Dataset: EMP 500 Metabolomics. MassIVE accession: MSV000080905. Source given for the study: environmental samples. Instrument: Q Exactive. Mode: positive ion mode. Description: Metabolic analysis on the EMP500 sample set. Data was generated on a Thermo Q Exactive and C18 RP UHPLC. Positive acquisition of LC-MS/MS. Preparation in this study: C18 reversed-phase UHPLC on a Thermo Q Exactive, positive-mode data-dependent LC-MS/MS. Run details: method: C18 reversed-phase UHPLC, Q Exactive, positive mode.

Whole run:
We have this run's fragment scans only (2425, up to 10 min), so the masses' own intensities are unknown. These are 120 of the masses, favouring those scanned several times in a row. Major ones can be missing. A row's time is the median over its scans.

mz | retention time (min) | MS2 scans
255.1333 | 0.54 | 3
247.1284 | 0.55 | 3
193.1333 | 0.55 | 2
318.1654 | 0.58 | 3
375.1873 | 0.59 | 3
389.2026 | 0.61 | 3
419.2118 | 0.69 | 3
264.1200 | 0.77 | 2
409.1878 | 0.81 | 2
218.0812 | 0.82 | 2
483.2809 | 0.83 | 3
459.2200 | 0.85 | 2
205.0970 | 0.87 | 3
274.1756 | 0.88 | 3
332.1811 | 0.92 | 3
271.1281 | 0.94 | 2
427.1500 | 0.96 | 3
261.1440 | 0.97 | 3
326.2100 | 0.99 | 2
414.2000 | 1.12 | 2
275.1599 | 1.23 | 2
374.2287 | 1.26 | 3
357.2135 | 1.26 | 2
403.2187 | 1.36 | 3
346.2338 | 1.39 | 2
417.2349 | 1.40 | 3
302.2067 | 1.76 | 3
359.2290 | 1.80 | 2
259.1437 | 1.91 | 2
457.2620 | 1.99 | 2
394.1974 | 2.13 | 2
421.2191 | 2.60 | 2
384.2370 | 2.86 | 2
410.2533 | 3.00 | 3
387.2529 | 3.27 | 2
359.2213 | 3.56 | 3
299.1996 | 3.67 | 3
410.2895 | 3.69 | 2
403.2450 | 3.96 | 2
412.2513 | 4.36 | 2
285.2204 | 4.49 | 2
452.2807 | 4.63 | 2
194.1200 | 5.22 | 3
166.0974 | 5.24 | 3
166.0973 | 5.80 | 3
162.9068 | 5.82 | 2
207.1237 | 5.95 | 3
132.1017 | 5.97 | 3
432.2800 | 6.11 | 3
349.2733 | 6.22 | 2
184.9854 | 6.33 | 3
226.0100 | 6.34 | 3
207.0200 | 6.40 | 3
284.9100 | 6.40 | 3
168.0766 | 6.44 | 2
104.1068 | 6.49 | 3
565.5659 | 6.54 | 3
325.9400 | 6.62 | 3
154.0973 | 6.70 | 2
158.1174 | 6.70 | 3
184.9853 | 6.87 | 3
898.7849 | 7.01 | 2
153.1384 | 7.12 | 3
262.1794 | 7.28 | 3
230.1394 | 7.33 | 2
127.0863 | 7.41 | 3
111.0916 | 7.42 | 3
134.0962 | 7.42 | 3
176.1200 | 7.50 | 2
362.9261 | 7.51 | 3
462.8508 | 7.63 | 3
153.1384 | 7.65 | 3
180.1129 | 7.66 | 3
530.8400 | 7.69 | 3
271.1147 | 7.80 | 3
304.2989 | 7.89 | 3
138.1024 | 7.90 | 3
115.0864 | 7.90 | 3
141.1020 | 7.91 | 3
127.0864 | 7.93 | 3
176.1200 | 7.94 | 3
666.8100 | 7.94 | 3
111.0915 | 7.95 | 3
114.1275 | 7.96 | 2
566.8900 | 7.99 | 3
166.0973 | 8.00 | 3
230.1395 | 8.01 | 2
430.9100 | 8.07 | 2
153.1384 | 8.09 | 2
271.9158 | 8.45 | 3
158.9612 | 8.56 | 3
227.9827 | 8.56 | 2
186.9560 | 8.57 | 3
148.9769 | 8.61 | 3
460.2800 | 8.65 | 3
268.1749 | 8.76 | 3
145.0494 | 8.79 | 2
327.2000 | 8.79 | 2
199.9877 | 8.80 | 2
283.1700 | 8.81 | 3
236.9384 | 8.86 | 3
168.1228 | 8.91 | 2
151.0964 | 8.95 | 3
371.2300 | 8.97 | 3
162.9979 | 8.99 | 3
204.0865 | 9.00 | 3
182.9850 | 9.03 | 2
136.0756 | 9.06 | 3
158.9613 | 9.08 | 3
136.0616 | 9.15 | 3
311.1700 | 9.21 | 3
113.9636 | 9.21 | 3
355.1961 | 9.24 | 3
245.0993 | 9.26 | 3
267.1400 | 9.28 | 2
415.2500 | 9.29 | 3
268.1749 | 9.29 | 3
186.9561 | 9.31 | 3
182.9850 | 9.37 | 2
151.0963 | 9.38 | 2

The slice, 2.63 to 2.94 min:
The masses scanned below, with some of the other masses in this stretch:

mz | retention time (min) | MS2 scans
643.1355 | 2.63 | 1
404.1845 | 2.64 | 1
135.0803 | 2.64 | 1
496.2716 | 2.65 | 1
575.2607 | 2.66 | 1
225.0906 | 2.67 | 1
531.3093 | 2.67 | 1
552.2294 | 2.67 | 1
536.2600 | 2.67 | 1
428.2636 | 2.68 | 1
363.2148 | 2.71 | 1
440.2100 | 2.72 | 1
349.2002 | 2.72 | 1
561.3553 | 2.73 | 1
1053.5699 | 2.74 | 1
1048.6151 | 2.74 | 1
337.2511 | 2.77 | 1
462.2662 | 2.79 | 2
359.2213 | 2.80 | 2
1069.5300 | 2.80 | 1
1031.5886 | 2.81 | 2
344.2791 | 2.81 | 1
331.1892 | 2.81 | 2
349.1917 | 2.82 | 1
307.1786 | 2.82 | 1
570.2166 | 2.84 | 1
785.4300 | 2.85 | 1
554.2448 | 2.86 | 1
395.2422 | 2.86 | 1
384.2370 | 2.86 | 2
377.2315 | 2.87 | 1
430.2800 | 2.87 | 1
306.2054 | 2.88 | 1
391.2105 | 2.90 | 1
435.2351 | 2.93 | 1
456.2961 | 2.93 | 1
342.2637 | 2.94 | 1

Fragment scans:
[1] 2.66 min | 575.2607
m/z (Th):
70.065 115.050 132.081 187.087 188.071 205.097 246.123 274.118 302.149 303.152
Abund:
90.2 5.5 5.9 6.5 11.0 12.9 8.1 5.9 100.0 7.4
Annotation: Ion formula C30H35N6O6+; adduct and structure open.
Peak formulas, by exact mass: 70.065: C4H8N+; 115.050: C4H7N2O2+; 132.081: C9H10N+; 187.087: C11H11N2O+; 188.071: C11H10NO2+; 205.097: C11H13N2O2+; 246.123: C13H16N3O2+; 274.118: C14H16N3O3+; 302.149: C16H20N3O3+

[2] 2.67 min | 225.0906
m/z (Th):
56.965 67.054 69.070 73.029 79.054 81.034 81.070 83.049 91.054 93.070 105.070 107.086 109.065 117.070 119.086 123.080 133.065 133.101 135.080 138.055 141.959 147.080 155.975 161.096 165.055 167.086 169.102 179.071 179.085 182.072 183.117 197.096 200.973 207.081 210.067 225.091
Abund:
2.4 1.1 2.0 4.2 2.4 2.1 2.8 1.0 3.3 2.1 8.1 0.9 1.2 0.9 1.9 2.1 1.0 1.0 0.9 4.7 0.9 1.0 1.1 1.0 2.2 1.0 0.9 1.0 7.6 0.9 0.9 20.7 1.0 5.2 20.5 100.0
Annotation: Ion formula C15H13O2+; adduct and structure open.
Peak formulas, by exact mass: 67.054: C5H7+ loss of C10H6O2; 73.029: C3H5O2+ loss of C12H8; 79.054: C6H7+ loss of C9H6O2; 81.034: C5H5O+ loss of C10H8O; 83.049: C5H7O+ loss of C10H6O; 91.054: C7H7+ loss of C8H6O2; 93.070: C7H9+ loss of C8H4O2; 105.070: C8H9+ loss of C7H4O2; 109.065: C7H9O+ loss of C8H4O; 117.070: C9H9+ loss of C6H4O2; 133.065: C9H9O+ loss of C6H4O; 167.086: C13H11+ loss of C2H2O2; 169.102: C13H13+ loss of C2O2; 179.085: C14H11+ loss of CH2O2; 197.096: C14H13O+ loss of CO; 207.081: C15H11O+ loss of H2O; 210.067: C14H10O2+•; 225.091: precursor

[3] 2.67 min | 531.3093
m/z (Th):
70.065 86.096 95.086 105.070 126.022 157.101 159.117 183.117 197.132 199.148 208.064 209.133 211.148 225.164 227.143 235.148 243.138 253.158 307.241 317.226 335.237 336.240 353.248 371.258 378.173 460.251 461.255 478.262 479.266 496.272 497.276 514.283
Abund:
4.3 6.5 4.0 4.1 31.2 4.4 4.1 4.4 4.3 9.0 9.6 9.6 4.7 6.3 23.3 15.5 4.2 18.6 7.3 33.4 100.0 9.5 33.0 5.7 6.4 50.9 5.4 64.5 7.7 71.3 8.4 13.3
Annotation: C26H47N2O7S+; most likely C26H43NO7S as [M+NH4]+. No structure assigned.
Peak formulas, by exact mass: 70.065: C4H8N+; 86.096: C5H12N+; 95.086: C7H11+; 105.070: C8H9+; 126.022: C2H8NO3S+; 157.101: C12H13+; 159.117: C12H15+; 183.117: C14H15+; 197.132: C15H17+; 199.148: C15H19+; 208.064: C7H14NO4S+; 211.148: C16H19+; 225.164: C17H21+; 227.143: C16H19O+; 243.138: C16H19O2+; 371.258: C24H35O3+; 460.251: C26H38NO4S+; 478.262: C26H40NO5S+ loss of 2 H2O + NH3; 496.272: C26H42NO6S+ loss of H2O + NH3; 514.283: C26H44NO7S+ loss of NH3
Ranked candidates for C26H43NO7S [M+NH4]+: 7-oxo-taurodeoxycholate, CC(CCC(=O)NCCS(=O)(=O)O)C1CCC2C3C(=O)CC4CC(O)CCC4(C)C3CC(O)C12C 44%; other 56%

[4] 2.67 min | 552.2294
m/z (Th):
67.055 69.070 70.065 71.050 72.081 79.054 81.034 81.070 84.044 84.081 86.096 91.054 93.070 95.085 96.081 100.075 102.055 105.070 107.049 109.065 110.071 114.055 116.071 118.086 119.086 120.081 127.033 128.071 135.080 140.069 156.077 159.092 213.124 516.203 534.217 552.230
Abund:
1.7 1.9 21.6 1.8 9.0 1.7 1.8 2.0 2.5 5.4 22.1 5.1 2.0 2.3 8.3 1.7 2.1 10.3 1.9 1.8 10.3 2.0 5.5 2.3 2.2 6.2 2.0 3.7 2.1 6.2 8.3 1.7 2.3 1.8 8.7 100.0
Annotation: Tentative composition C24H34N5O10+. This spectrum alone may not be enough to confirm it.
Peak formulas, by exact mass: 67.055: C5H7+; 69.070: C5H9+; 70.065: C4H8N+; 71.050: C4H7O+; 72.081: C4H10N+; 79.054: C6H7+; 81.034: C5H5O+; 81.070: C6H9+; 84.044: C4H6NO+; 84.081: C5H10N+; 86.096: C5H12N+; 91.054: C7H7+; 93.070: C7H9+; 95.085: C7H11+; 96.081: C6H10N+; 100.075: C5H10NO+; 102.055: C4H8NO2+; 105.070: C8H9+; 107.049: C7H7O+; 109.065: C7H9O+; 110.071: C5H8N3+; 114.055: C5H8NO2+; 116.071: C5H10NO2+; 118.086: C5H12NO2+; 119.086: C9H11+; 120.081: C8H10N+; 128.071: C6H10NO2+; 135.080: C9H11O+; 140.069: C5H8N4O+•; 156.077: C6H10N3O2+; 159.092: C10H11N2+; 213.124: C10H17N2O3+; 534.217: C24H32N5O9+ loss of H2O; 552.230: precursor
Ranked candidates for C24H33N5O10 [M+H]+: CC(NC(=O)C(N)CC(=O)O)C(=O)NC(Cc1ccc(O)cc1)C(=O)N1CCCC1C(=O)NC(CO)C(=O)O 29%; other 71%

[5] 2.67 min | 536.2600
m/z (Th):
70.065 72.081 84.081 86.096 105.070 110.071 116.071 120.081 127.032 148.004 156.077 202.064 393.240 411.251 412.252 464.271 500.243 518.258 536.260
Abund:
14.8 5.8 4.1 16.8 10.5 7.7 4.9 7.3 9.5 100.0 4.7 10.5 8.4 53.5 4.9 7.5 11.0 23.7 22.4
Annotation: Low-mass fragments fit 120.081 C8H10N+, 110.071 C5H8N3+, 105.070 C8H9+, 86.096 C5H12N+, 72.081 C4H10N+, 70.065 C4H8N+. Possible markers: 86.096 (leucine or isoleucine immonium).

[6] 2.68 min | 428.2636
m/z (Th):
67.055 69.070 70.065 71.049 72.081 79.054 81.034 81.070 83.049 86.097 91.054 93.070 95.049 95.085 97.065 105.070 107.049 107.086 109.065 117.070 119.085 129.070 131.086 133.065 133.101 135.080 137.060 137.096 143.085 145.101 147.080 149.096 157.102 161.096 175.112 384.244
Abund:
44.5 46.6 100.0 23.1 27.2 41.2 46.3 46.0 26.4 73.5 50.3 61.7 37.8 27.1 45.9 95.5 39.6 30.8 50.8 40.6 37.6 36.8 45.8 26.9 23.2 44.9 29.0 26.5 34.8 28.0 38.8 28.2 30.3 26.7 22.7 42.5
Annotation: Ion formula C22H38NO7+; adduct and structure open.
Peak formulas, by exact mass: 67.055: C5H7+; 69.070: C5H9+; 71.049: C4H7O+; 79.054: C6H7+; 81.034: C5H5O+; 81.070: C6H9+; 83.049: C5H7O+; 91.054: C7H7+; 93.070: C7H9+; 95.049: C6H7O+; 95.085: C7H11+; 97.065: C6H9O+; 105.070: C8H9+; 107.049: C7H7O+; 107.086: C8H11+; 109.065: C7H9O+; 117.070: C9H9+; 119.085: C9H11+; 129.070: C10H9+; 131.086: C10H11+; 133.065: C9H9O+; 133.101: C10H13+; 135.080: C9H11O+; 137.060: C8H9O2+; 137.096: C9H13O+; 143.085: C11H11+; 145.101: C11H13+; 147.080: C10H11O+; 149.096: C10H13O+; 157.102: C12H13+; 161.096: C11H13O+; 175.112: C12H15O+

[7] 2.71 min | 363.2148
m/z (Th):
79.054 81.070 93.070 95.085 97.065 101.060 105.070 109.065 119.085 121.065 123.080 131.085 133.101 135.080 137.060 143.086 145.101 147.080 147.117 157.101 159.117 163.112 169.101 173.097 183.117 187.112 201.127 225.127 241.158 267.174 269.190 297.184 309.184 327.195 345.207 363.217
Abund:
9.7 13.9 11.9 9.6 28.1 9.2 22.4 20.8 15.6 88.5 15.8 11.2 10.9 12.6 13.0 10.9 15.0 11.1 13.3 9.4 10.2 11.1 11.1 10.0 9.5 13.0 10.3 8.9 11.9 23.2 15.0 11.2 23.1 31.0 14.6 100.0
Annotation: Neutral formula C21H30O5 ([M+H]+); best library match Hydrocortisone, SMILES CC12CCC(=O)C=C1CCC1C2C(O)CC2(C)C1CCC2(O)C(=O)CO.
Peak formulas, by exact mass: 81.070: C6H9+; 93.070: C7H9+; 97.065: C6H9O+; 105.070: C8H9+; 109.065: C7H9O+; 119.085: C9H11+; 121.065: C8H9O+; 123.080: C8H11O+; 131.085: C10H11+; 135.080: C9H11O+; 143.086: C11H11+; 145.101: C11H13+; 147.080: C10H11O+; 147.117: C11H15+; 157.101: C12H13+; 159.117: C12H15+; 163.112: C11H15O+; 169.101: C13H13+ loss of C8H18O5; 173.097: C12H13O+ loss of C9H18O4; 183.117: C14H15+ loss of C7H16O5; 187.112: C13H15O+ loss of C8H16O4; 201.127: C14H17O+ loss of C7H14O4; 241.158: C17H21O+ loss of C4H10O4; 267.174: C19H23O+; 269.190: C19H25O+ loss of C2H6O4; 297.184: C20H25O2+; 309.184: C21H25O2+ loss of 3 H2O; 327.195: C21H27O3+ loss of 2 H2O; 345.207: C21H29O4+ loss of H2O; 363.217: precursor

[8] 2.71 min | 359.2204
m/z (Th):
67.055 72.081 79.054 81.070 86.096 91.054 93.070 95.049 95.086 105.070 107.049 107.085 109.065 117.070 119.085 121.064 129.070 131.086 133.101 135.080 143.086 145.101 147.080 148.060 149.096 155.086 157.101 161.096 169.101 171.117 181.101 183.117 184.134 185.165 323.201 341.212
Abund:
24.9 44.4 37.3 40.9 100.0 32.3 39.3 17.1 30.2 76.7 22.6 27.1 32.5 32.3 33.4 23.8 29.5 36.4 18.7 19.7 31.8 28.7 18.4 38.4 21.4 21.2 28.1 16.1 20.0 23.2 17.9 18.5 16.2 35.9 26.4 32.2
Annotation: Low-mass fragments fit 171.117 C13H15+, 169.101 C13H13+, 157.101 C12H13+, 155.086 C12H11+, 149.096 C10H13O+, 148.060 C5H10NO4+, 145.101 C11H13+, 143.086 C11H11+, 135.080 C9H11O+, 133.101 C10H13+, 131.086 C10H11+, 129.070 C10H9+, 119.085 C9H11+, 117.070 C9H9+, 109.065 C7H9O+, 107.085 C8H11+, 107.049 C7H7O+, 105.070 C8H9+, 95.086 C7H11+, 95.049 C6H7O+, 93.070 C7H9+, 91.054 C7H7+, 86.096 C5H12N+, 81.070 C6H9+, 79.054 C6H7+, 72.081 C4H10N+, 67.055 C5H7+. Possible markers: 91.054 (benzyl or tropylium), 86.096 (leucine or isoleucine immonium).

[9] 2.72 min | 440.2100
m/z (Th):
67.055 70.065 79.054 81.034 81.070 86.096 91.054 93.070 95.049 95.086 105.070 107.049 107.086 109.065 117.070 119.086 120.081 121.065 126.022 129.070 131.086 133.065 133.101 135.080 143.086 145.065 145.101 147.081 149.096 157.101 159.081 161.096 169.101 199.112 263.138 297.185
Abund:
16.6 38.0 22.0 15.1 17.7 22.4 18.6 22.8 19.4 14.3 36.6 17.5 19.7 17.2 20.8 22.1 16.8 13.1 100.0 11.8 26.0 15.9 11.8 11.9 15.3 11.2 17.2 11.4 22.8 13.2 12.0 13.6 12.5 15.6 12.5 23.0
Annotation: Candidate ion formulas, none certain: C22H34NO6S+ 0.87. If right, neutral C22H33NO6S, [M+H]+. Under C22H34NO6S+: fragments: 297.185 C20H25O2+, 199.112 C14H15O+, 169.101 C13H13+, 161.096 C11H13O+, 159.081 C11H11O+, 157.101 C12H13+, 149.096 C10H13O+, 147.081 C10H11O+, 145.101 C11H13+, 145.065 C10H9O+, 143.086 C11H11+, 135.080 C9H11O+, 133.101 C10H13+, 133.065 C9H9O+, 131.086 C10H11+, 129.070 C10H9+, 126.022 C2H8NO3S+, 121.065 C8H9O+, 120.081 C8H10N+, 119.086 C9H11+, 117.070 C9H9+, 109.065 C7H9O+, 107.086 C8H11+, 107.049 C7H7O+, 105.070 C8H9+, 95.086 C7H11+, 95.049 C6H7O+, 93.070 C7H9+, 91.054 C7H7+, 86.096 C5H12N+, 81.070 C6H9+, 81.034 C5H5O+, 79.054 C6H7+, 70.065 C4H8N+, 67.055 C5H7+.

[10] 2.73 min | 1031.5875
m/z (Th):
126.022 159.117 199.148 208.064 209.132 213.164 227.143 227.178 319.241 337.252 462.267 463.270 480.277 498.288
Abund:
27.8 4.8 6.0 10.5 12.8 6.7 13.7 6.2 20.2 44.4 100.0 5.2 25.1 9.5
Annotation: Ion formula C52H91N2O14S2+; adduct and structure open. Likely class: Steroids and steroid derivatives.
Peak formulas, by exact mass: 126.022: C2H8NO3S+; 159.117: C12H15+; 199.148: C15H19+; 208.064: C7H14NO4S+; 213.164: C16H21+; 227.143: C16H19O+; 462.267: C26H40NO4S+; 480.277: C26H42NO5S+

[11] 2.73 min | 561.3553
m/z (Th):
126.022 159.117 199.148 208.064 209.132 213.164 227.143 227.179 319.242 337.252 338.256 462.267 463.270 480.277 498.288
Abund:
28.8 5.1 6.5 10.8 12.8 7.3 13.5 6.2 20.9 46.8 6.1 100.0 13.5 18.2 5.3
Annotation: C28H53N2O7S+; most likely C28H49NO7S as [M+NH4]+. No structure assigned.
Peak formulas, by exact mass: 126.022: C2H8NO3S+; 159.117: C12H15+; 199.148: C15H19+; 208.064: C7H14NO4S+; 213.164: C16H21+; 227.143: C16H19O+; 227.179: C17H23+; 319.242: C16H35N2O2S+; 337.252: C16H37N2O3S+; 462.267: C26H40NO4S+; 480.277: C26H42NO5S+; 498.288: C26H44NO6S+

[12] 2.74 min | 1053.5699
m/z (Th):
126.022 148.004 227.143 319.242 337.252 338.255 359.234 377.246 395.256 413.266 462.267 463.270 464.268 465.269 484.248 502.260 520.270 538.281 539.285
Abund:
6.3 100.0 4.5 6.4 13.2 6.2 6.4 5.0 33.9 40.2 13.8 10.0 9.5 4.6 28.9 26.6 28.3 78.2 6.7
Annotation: Ion formula C52H90N2NaO14S2+; adduct and structure open. Likely class: Steroids and steroid derivatives.
Peak formulas, by exact mass: 126.022: C2H8NO3S+; 464.268: C22H42NO7S+

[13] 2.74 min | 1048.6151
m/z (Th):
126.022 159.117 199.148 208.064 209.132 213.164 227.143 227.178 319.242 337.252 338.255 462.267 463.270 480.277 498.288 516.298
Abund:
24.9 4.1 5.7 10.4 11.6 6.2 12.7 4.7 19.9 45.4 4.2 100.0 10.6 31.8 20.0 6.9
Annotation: Ion formula C52H94N3O14S2+; adduct and structure open. Another ion of the same compound would help confirm this.
Peak formulas, by exact mass: 126.022: C2H8NO3S+; 159.117: C12H15+; 199.148: C15H19+; 208.064: C7H14NO4S+; 213.164: C16H21+; 227.143: C16H19O+; 480.277: C26H42NO5S+

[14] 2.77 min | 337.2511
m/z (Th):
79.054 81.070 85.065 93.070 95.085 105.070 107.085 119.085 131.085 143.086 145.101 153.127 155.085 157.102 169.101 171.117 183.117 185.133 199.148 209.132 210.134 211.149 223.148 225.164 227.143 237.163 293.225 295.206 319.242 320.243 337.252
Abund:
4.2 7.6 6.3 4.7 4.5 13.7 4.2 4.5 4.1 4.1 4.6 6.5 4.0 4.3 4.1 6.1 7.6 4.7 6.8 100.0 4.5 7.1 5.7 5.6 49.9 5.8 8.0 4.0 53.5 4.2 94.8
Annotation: Tentative composition C24H33O+.
Peak formulas, by exact mass: 79.054: C6H7+; 81.070: C6H9+; 85.065: C5H9O+; 93.070: C7H9+; 95.085: C7H11+; 105.070: C8H9+; 107.085: C8H11+; 119.085: C9H11+; 131.085: C10H11+; 143.086: C11H11+ loss of C13H22O; 145.101: C11H13+ loss of C13H20O; 153.127: C10H17O+ loss of C14H16; 155.085: C12H11+ loss of C12H22O; 157.102: C12H13+ loss of C12H20O; 169.101: C13H13+ loss of C11H20O; 171.117: C13H15+ loss of C11H18O; 183.117: C14H15+ loss of C10H18O; 185.133: C14H17+ loss of C10H16O; 199.148: C15H19+ loss of C9H14O; 209.132: C16H17+ loss of C8H16O; 211.149: C16H19+ loss of C8H14O; 223.148: C17H19+ loss of C7H14O; 225.164: C17H21+ loss of C7H12O; 227.143: C16H19O+ loss of C8H14; 237.163: C18H21+ loss of C6H12O; 293.225: C22H29+ loss of C2H4O; 295.206: C21H27O+ loss of C3H6; 319.242: C24H31+ loss of H2O; 337.252: precursor

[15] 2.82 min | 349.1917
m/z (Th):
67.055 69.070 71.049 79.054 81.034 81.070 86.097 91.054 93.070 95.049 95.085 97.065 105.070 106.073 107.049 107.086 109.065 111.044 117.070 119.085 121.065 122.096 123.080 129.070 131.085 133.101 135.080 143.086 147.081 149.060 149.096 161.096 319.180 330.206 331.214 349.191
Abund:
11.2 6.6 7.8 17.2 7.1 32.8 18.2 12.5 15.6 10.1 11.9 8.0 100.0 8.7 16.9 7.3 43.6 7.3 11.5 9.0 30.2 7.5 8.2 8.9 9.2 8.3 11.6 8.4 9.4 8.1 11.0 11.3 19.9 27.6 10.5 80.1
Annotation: Low-mass fragments fit 149.096 C10H13O+, 143.086 C11H11+, 135.080 C9H11O+, 133.101 C10H13+, 131.085 C10H11+, 129.070 C10H9+, 123.080 C8H11O+, 122.096 C8H12N+, 121.065 C8H9O+, 119.085 C9H11+, 117.070 C9H9+, 111.044 C6H7O2+, 109.065 C7H9O+, 107.086 C8H11+, 107.049 C7H7O+, 105.070 C8H9+, 97.065 C6H9O+, 95.085 C7H11+, 95.049 C6H7O+, 93.070 C7H9+, 91.054 C7H7+, 86.097 C5H12N+, 81.070 C6H9+, 81.034 C5H5O+, 79.054 C6H7+, 71.049 C4H7O+, 69.070 C5H9+, 67.055 C5H7+. Possible markers: 86.097 (leucine or isoleucine immonium). Candidate ion formulas, none certain: C22H25N2O2+ 0.09.

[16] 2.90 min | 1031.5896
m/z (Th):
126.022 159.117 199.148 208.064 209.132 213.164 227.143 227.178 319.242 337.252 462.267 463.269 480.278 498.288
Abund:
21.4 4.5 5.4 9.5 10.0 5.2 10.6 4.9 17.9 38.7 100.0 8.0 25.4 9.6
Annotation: Ion formula C52H91N2O14S2+; adduct and structure open.
Peak formulas, by exact mass: 126.022: C2H8NO3S+; 159.117: C12H15+; 199.148: C15H19+; 208.064: C7H14NO4S+; 213.164: C16H21+; 227.143: C16H19O+; 227.178: C17H23+; 462.267: C26H40NO4S+; 480.278: C26H42NO5S+; 498.288: C26H44NO6S+

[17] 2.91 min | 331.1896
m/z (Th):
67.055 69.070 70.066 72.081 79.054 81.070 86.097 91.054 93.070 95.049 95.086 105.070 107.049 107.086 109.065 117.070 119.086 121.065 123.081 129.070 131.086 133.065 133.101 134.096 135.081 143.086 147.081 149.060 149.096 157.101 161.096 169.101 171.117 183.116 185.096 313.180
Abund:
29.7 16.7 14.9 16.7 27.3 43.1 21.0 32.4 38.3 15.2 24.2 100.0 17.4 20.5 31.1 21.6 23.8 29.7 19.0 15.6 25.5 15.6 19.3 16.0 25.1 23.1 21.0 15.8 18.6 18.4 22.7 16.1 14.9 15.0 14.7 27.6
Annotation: Level 4: C20H27O4+.
Peak formulas, by exact mass: 67.055: C5H7+; 69.070: C5H9+; 79.054: C6H7+; 81.070: C6H9+; 91.054: C7H7+; 93.070: C7H9+; 95.049: C6H7O+; 95.086: C7H11+; 105.070: C8H9+; 107.049: C7H7O+; 107.086: C8H11+; 109.065: C7H9O+; 117.070: C9H9+; 119.086: C9H11+; 121.065: C8H9O+; 123.081: C8H11O+; 129.070: C10H9+; 131.086: C10H11+; 133.065: C9H9O+ loss of C11H18O3; 133.101: C10H13+ loss of C10H14O4; 135.081: C9H11O+ loss of C11H16O3; 143.086: C11H11+ loss of C9H16O4; 147.081: C10H11O+ loss of C10H16O3; 149.060: C9H9O2+ loss of C11H18O2; 149.096: C10H13O+ loss of C10H14O3; 157.101: C12H13+ loss of C8H14O4; 161.096: C11H13O+ loss of C9H14O3; 169.101: C13H13+ loss of C7H14O4; 171.117: C13H15+ loss of C7H12O4; 183.116: C14H15+ loss of C6H12O4; 185.096: C13H13O+ loss of C7H14O3; 313.180: C20H25O3+ loss of H2O

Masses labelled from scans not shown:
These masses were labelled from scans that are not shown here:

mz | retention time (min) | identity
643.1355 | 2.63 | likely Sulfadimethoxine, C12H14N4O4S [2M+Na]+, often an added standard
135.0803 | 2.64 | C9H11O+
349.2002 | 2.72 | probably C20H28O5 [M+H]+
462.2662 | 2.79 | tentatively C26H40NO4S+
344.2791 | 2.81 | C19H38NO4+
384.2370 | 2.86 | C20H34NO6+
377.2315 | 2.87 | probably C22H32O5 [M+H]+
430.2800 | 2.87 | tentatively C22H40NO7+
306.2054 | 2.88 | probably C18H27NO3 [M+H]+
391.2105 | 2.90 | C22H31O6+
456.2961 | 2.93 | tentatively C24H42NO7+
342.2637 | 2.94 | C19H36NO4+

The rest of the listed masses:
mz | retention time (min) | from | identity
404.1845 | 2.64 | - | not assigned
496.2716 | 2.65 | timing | probably [M+H-H2O]+ of the molecule that gives 531.3093 (C26H43NO7S)
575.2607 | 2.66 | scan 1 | C30H35N6O6+
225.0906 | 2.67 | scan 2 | C15H13O2+
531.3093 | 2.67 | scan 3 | probably C26H43NO7S [M+NH4]+
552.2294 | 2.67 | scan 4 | tentatively C24H34N5O10+
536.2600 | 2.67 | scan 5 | not assigned
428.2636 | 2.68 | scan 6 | C22H38NO7+
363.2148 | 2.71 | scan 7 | putatively Hydrocortisone, C21H30O5 [M+H]+
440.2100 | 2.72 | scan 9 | not assigned
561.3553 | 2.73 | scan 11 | probably C28H49NO7S [M+NH4]+
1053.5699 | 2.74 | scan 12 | C52H90N2NaO14S2+
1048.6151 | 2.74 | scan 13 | probably C52H94N3O14S2+
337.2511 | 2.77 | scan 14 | tentatively C24H33O+
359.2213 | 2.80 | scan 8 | not assigned
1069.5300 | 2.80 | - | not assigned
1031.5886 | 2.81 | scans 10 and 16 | C52H91N2O14S2+
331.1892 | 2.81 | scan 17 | C20H27O4+
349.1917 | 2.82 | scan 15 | not assigned
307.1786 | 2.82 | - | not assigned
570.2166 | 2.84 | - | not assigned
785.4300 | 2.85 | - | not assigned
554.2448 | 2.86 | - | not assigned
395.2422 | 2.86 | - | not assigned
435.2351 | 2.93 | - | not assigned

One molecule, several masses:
- At 2.67 min, 2 masses probably come from one molecule, C26H43NO7S: 531.3093 [M+NH4]+ and 496.2716 [M+H-H2O]+.